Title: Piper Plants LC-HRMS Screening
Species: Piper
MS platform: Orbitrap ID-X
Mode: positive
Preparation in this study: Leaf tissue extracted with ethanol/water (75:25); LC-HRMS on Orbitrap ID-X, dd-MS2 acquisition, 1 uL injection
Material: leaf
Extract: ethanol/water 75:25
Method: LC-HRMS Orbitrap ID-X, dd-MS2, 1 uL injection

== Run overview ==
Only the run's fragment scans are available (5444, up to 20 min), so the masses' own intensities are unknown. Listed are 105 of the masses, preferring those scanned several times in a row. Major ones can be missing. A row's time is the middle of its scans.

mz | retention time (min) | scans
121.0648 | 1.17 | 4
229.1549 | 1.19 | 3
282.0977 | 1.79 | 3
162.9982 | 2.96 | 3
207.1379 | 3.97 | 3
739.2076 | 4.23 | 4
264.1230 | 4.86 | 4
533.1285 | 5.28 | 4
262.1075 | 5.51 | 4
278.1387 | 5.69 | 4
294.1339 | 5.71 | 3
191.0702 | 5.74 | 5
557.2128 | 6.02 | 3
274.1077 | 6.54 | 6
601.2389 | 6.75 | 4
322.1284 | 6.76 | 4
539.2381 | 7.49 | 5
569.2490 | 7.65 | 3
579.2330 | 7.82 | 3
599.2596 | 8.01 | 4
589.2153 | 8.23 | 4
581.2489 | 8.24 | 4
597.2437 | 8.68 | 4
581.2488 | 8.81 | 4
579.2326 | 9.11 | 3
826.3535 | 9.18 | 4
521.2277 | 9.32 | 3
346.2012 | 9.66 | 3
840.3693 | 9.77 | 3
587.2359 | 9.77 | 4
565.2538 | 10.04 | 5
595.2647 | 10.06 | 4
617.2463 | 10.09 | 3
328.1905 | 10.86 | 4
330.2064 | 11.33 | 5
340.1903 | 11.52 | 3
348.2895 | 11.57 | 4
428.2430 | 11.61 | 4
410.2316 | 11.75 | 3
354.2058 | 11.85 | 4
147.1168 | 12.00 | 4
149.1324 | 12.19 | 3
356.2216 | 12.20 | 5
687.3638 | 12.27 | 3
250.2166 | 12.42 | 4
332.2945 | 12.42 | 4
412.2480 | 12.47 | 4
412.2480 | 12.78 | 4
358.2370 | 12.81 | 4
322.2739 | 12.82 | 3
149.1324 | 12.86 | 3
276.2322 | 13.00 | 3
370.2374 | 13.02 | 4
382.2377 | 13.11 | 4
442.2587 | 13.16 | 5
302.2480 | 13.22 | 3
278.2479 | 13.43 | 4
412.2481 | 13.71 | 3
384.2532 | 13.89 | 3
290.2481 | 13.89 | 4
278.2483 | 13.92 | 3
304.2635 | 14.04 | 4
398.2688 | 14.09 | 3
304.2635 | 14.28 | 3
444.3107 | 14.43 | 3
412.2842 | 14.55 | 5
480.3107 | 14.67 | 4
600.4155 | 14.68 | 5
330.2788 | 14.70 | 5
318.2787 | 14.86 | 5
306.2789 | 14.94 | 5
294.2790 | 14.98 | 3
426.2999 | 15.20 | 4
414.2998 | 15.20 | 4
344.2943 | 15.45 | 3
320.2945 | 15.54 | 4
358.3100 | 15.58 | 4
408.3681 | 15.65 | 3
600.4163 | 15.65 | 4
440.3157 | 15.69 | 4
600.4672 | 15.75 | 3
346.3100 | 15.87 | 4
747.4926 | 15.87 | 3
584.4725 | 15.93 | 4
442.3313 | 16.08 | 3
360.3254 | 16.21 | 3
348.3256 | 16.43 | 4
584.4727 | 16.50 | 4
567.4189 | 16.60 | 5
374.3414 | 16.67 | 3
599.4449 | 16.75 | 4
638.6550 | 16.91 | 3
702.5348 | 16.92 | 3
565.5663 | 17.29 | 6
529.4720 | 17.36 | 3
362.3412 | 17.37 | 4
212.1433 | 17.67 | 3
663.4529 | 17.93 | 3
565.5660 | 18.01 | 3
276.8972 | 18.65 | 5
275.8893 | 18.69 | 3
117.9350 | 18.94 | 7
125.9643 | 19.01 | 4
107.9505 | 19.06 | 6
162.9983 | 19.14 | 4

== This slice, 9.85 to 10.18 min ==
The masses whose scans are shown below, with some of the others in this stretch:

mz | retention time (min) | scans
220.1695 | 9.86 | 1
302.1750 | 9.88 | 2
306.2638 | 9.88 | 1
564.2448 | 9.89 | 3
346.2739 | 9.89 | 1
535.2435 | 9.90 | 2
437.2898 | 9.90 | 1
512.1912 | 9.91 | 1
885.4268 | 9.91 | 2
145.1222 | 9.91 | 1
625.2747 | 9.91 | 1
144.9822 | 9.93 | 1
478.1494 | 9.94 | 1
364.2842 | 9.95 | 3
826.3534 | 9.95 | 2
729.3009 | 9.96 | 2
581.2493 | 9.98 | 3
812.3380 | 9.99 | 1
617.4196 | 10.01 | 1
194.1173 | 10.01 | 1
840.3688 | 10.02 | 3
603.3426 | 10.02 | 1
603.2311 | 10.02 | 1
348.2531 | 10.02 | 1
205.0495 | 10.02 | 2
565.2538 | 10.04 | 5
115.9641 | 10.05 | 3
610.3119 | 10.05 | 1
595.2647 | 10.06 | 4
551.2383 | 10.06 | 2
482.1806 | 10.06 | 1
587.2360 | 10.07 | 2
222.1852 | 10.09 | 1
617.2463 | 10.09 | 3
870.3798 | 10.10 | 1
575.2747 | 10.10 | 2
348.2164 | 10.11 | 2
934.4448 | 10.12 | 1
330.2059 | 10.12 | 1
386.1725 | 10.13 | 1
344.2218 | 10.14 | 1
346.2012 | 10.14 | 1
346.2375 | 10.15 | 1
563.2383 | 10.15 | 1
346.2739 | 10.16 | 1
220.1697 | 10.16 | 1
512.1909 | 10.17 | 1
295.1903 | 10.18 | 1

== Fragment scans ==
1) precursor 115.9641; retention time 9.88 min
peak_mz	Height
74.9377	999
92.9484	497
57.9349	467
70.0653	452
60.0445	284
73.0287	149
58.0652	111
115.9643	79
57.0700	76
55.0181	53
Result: Probably not a sample metabolite as such: nickel adduct ion, NiC2H4NO+. Confidence 0.86.

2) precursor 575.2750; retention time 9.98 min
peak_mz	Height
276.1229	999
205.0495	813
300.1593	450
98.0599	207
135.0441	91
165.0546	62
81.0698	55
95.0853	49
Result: Best ion formula, uncertain: C33H39N2O7+. Confidence 0.51.

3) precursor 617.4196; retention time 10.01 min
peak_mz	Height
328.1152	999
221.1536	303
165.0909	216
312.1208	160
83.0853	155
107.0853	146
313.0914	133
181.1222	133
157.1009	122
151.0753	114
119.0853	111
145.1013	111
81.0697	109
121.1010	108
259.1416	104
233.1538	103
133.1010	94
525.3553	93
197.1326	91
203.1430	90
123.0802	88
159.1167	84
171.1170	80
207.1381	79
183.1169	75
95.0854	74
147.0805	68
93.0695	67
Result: By mass alone: 165.0909 C10H13O2+, 157.1009 C12H13+, 151.0753 C9H11O2+, 107.0853 C8H11+, 83.0853 C6H11+.

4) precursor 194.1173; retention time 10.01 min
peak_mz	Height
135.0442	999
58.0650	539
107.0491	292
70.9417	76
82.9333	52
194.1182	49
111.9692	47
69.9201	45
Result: Mass differences fit C3H9N to 135.0442. Tentatively (4-carboxyphenyl)methyl-trimethylazanium, C[N+](C)(C)Cc1ccc(C(=O)O)cc1 or a related isomer (C11H16NO2, [M]+). Confidence 0.52.
Candidates for C11H16NO2 [M]+, with the chance of each: 0.48 (4-carboxyphenyl)methyl-trimethylazanium, C[N+](C)(C)Cc1ccc(C(=O)O)cc1; 0.06 (3-carboxyphenyl)methyl-trimethylazanium, C[N+](C)(C)Cc1cccc(C(=O)O)c1; 0.46 none of these

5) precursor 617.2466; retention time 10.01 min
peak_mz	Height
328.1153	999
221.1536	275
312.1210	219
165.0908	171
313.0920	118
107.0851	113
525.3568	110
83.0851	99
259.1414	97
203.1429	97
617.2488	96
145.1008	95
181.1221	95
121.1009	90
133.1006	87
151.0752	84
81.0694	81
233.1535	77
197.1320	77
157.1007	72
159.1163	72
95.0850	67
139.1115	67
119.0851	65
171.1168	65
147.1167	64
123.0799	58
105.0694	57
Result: By mass alone: 145.1008 C11H13+, 133.1006 C10H13+, 121.1009 C9H13+, 107.0851 C8H11+, 83.0851 C6H11+. Candidate ion formulas, none certain: C32H38N2NaO9+, score 0.10.

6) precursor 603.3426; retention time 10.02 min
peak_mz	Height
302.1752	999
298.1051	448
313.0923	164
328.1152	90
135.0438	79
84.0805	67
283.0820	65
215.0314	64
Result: C36H47N2O6+; most likely C18H23NO3 as [2M+H]+. No structure assigned. Another ion of the same compound would help confirm this. Confidence 0.78.

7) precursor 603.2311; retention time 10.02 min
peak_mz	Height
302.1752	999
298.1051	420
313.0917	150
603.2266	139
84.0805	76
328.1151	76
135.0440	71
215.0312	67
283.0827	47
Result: C31H36N2NaO9+; most likely C31H36N2O9 as [M+Na]+. No structure assigned. Another ion of the same compound would help confirm this. Confidence 0.79.

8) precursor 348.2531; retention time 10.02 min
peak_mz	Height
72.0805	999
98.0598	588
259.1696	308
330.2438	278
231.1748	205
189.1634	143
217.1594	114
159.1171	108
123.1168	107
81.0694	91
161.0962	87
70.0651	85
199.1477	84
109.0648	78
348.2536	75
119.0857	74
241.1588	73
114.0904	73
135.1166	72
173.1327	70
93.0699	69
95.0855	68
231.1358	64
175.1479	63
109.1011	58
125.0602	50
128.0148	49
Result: Composition C21H34NO3+; not identified further. Confidence 0.99.

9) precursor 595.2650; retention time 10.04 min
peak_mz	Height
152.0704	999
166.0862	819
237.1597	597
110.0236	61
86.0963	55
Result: By mass alone: 166.0862 C9H12NO2+, 152.0704 C8H10NO2+, 110.0236 C5H4NO2+, 86.0963 C5H12N+. Candidate ion formulas, none certain: C32H39N2O9+, score 0.28.

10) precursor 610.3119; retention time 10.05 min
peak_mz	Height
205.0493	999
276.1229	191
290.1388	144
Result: Candidate ion formulas, none certain: C33H44N3O8+, score 0.20.

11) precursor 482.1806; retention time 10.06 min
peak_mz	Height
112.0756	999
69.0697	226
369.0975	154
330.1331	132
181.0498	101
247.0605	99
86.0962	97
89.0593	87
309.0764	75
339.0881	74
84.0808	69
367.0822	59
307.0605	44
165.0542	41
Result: By mass alone: 112.0756 C6H10NO+, 89.0593 C4H9O2+, 86.0962 C5H12N+, 84.0808 C5H10N+, 69.0697 C5H9+.

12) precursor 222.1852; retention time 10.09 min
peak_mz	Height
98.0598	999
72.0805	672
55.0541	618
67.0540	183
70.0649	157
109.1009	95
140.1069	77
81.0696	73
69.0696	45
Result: Assigned ions: 98.0598 C5H8NO+, 72.0805 C4H10N+, 67.0540 C5H7+, 55.0541 C4H7+. Composition C14H24NO+; not identified further. Confidence 1.00. Class: Pyrrolidines.

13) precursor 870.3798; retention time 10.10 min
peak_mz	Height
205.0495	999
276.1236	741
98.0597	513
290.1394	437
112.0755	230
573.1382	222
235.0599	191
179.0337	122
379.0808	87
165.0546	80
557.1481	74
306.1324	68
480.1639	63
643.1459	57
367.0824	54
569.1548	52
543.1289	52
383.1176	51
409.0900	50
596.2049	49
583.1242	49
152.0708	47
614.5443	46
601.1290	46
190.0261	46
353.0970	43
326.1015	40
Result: By mass alone: 112.0755 C6H10NO+, 98.0597 C5H8NO+.

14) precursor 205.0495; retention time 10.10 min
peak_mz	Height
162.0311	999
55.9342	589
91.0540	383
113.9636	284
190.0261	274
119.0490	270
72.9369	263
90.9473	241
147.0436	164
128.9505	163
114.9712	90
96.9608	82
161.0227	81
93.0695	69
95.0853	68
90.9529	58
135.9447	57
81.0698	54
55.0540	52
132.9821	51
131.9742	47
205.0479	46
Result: Mass differences fit C3H2O3 to 119.0490. Best ion formula, uncertain: C11H9O4+. May be an in-source fragment. Confidence 0.76.

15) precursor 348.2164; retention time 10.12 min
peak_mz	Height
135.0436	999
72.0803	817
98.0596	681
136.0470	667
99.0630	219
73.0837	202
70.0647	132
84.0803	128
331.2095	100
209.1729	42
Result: Fragment formulas: 135.0436 C8H7O2+, 98.0596 C5H8NO+, 72.0803 C4H10N+, 70.0647 C4H8N+. C20H30NO4+; most likely C20H29NO4 as [M+H]+. No structure assigned. Confidence 0.95. Class: Benzodioxoles.

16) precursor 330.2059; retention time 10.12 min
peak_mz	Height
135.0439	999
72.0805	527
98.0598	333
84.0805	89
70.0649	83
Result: Comes out with scan 15, and the two masses fit one molecule, C20H29NO4, as [M+H]+ there and [M+H-H2O]+ here. So this ion is probably C20H28NO3+.

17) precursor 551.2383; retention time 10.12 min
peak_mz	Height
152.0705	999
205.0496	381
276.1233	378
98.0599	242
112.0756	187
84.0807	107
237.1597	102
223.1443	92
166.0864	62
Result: C30H35N2O8+; most likely C30H34N2O8 as [M+H]+. No structure assigned. Confidence 0.89.
Candidates for C30H34N2O8 [M+H]+, with the chance of each: 0.24 COc1cc2c(cc1C1C(C(=O)N3CCCC3)C(c3cc4c(cc3OC)OCO4)C1C(=O)N1CCCC1)OCO2; 0.05 COc1cc(C2C(C(=O)N3CCCC3)C(C(=O)N3CCCC3)C2c2cc(OC)c3c(c2)OCO3)cc2c1OCO2 (in silico); 0.04 COc1cc(C2C(C(=O)N3CCCC3)C(c3cc(OC)c4c(c3)OCO4)C2C(=O)N2CCCC2)cc2c1OCO2 (in silico); 0.67 none of these

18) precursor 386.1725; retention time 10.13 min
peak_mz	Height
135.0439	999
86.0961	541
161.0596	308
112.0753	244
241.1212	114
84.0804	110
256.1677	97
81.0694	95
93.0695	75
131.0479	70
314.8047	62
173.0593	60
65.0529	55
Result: Comes out with scan 15, and the two masses fit one molecule, C20H29NO4, as [M+H]+ there and [M+K]+ here. The ion is then C20H29KNO4+.

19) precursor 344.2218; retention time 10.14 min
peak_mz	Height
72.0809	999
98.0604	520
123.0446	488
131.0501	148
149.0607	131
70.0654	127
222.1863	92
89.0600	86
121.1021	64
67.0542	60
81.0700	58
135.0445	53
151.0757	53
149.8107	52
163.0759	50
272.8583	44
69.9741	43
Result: Assigned product ions: 123.0446 C7H7O2+, 98.0604 C5H8NO+, 81.0700 C6H9+, 72.0809 C4H10N+, 70.0654 C4H8N+, 67.0542 C5H7+. Best ion formula, uncertain: C21H30NO3+. Confidence 0.89.
Candidates for C21H29NO3 [M+H]+, with the chance of each: 0.16 O=C(CCCCCCCC=Cc1ccc2c(c1)OCO2)N1CCCC1; 0.04 O=C(CCC=CCCCCC=Cc1ccc(O)c(O)c1)N1CCCC1 (in silico); 0.80 none of these

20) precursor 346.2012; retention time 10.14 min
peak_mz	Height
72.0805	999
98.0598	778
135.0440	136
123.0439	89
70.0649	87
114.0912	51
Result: Fragment formulas: 135.0440 C8H7O2+, 123.0439 C7H7O2+, 98.0598 C5H8NO+, 72.0805 C4H10N+. Composition C20H28NO4+; not identified further. Confidence 1.00. Class: Benzodioxoles.

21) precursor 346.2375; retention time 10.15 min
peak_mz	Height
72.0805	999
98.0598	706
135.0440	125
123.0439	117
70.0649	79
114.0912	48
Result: Fragments: 135.0440 C8H7O2+, 123.0439 C7H7O2+, 114.0912 C6H12NO+, 98.0598 C5H8NO+, 72.0805 C4H10N+, 70.0649 C4H8N+. C21H32NO3+; most likely C21H31NO3 as [M+H]+. No structure assigned. Confidence 0.97.
Candidates for C21H31NO3 [M+H]+, with the chance of each: 0.21 O=C(CCCCCCCCC=Cc1ccc(O)c(O)c1)N1CCCC1 (in silico); 0.04 O=C(CCCCCCCCCc1ccc2c(c1)OCO2)N1CCCC1 (in silico); 0.75 none of these

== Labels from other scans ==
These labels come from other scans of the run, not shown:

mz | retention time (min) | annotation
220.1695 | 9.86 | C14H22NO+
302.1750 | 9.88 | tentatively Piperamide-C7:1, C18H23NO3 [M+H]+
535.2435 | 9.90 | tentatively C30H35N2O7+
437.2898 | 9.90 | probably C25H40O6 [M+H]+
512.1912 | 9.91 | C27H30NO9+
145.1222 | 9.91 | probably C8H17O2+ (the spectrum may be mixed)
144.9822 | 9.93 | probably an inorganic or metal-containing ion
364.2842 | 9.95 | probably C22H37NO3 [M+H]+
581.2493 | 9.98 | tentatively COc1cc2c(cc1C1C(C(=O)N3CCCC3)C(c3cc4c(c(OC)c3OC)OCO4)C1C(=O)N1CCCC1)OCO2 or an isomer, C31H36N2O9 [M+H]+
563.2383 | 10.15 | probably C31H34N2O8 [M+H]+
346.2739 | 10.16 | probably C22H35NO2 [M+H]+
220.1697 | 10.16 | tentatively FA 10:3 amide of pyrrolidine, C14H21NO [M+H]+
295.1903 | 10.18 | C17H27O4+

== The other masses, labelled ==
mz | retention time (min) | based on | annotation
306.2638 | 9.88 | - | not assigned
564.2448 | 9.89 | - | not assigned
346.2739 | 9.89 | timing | probably [M+H-H2O]+ of the molecule that gives 364.2842 (C22H37NO3)
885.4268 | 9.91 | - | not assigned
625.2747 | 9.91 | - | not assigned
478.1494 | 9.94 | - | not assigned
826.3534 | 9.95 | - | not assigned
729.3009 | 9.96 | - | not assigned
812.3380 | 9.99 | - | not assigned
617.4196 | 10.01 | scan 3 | not assigned
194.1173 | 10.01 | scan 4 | tentatively (4-carboxyphenyl)methyl-trimethylazanium or an isomer, C11H16NO2 [M]+, usually a lab contaminant
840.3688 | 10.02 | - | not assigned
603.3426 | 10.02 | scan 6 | probably C18H23NO3 [2M+H]+
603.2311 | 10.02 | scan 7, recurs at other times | probably C31H36N2O9 [M+Na]+ (perhaps background, or a peak's tail)
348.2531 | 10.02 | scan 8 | C21H34NO3+
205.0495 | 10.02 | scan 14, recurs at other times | tentatively C11H9O4+ (perhaps background, or a peak's tail)
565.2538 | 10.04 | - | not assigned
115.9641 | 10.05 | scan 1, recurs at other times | probably a nickel adduct ion (perhaps background, or a peak's tail)
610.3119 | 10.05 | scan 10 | not assigned
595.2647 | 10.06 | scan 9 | not assigned
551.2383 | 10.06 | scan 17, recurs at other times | probably C30H34N2O8 [M+H]+ (perhaps background, or a peak's tail)
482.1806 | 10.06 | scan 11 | not assigned
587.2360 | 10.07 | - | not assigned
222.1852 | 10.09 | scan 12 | C14H24NO+
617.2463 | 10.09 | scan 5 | not assigned
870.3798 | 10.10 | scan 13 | not assigned
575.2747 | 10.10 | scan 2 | tentatively C33H39N2O7+
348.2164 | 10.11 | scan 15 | probably C20H29NO4 [M+H]+
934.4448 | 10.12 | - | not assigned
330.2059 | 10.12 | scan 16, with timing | probably [M+H-H2O]+ of the molecule that gives 348.2164 (C20H29NO4)
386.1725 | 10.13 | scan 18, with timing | probably [M+K]+ of the molecule that gives 348.2164 (C20H29NO4)
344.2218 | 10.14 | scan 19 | tentatively C21H30NO3+
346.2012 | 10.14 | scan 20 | C20H28NO4+
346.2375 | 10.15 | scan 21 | probably C21H31NO3 [M+H]+
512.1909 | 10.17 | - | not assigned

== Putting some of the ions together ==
- At 9.95 min, 2 masses probably come from one molecule, C22H37NO3: 364.2842 [M+H]+ and 346.2739 [M+H-H2O]+.
- At 10.11 min, 3 masses probably come from one molecule, C20H29NO4: 348.2164 [M+H]+, 386.1725 [M+K]+ and 330.2059 [M+H-H2O]+.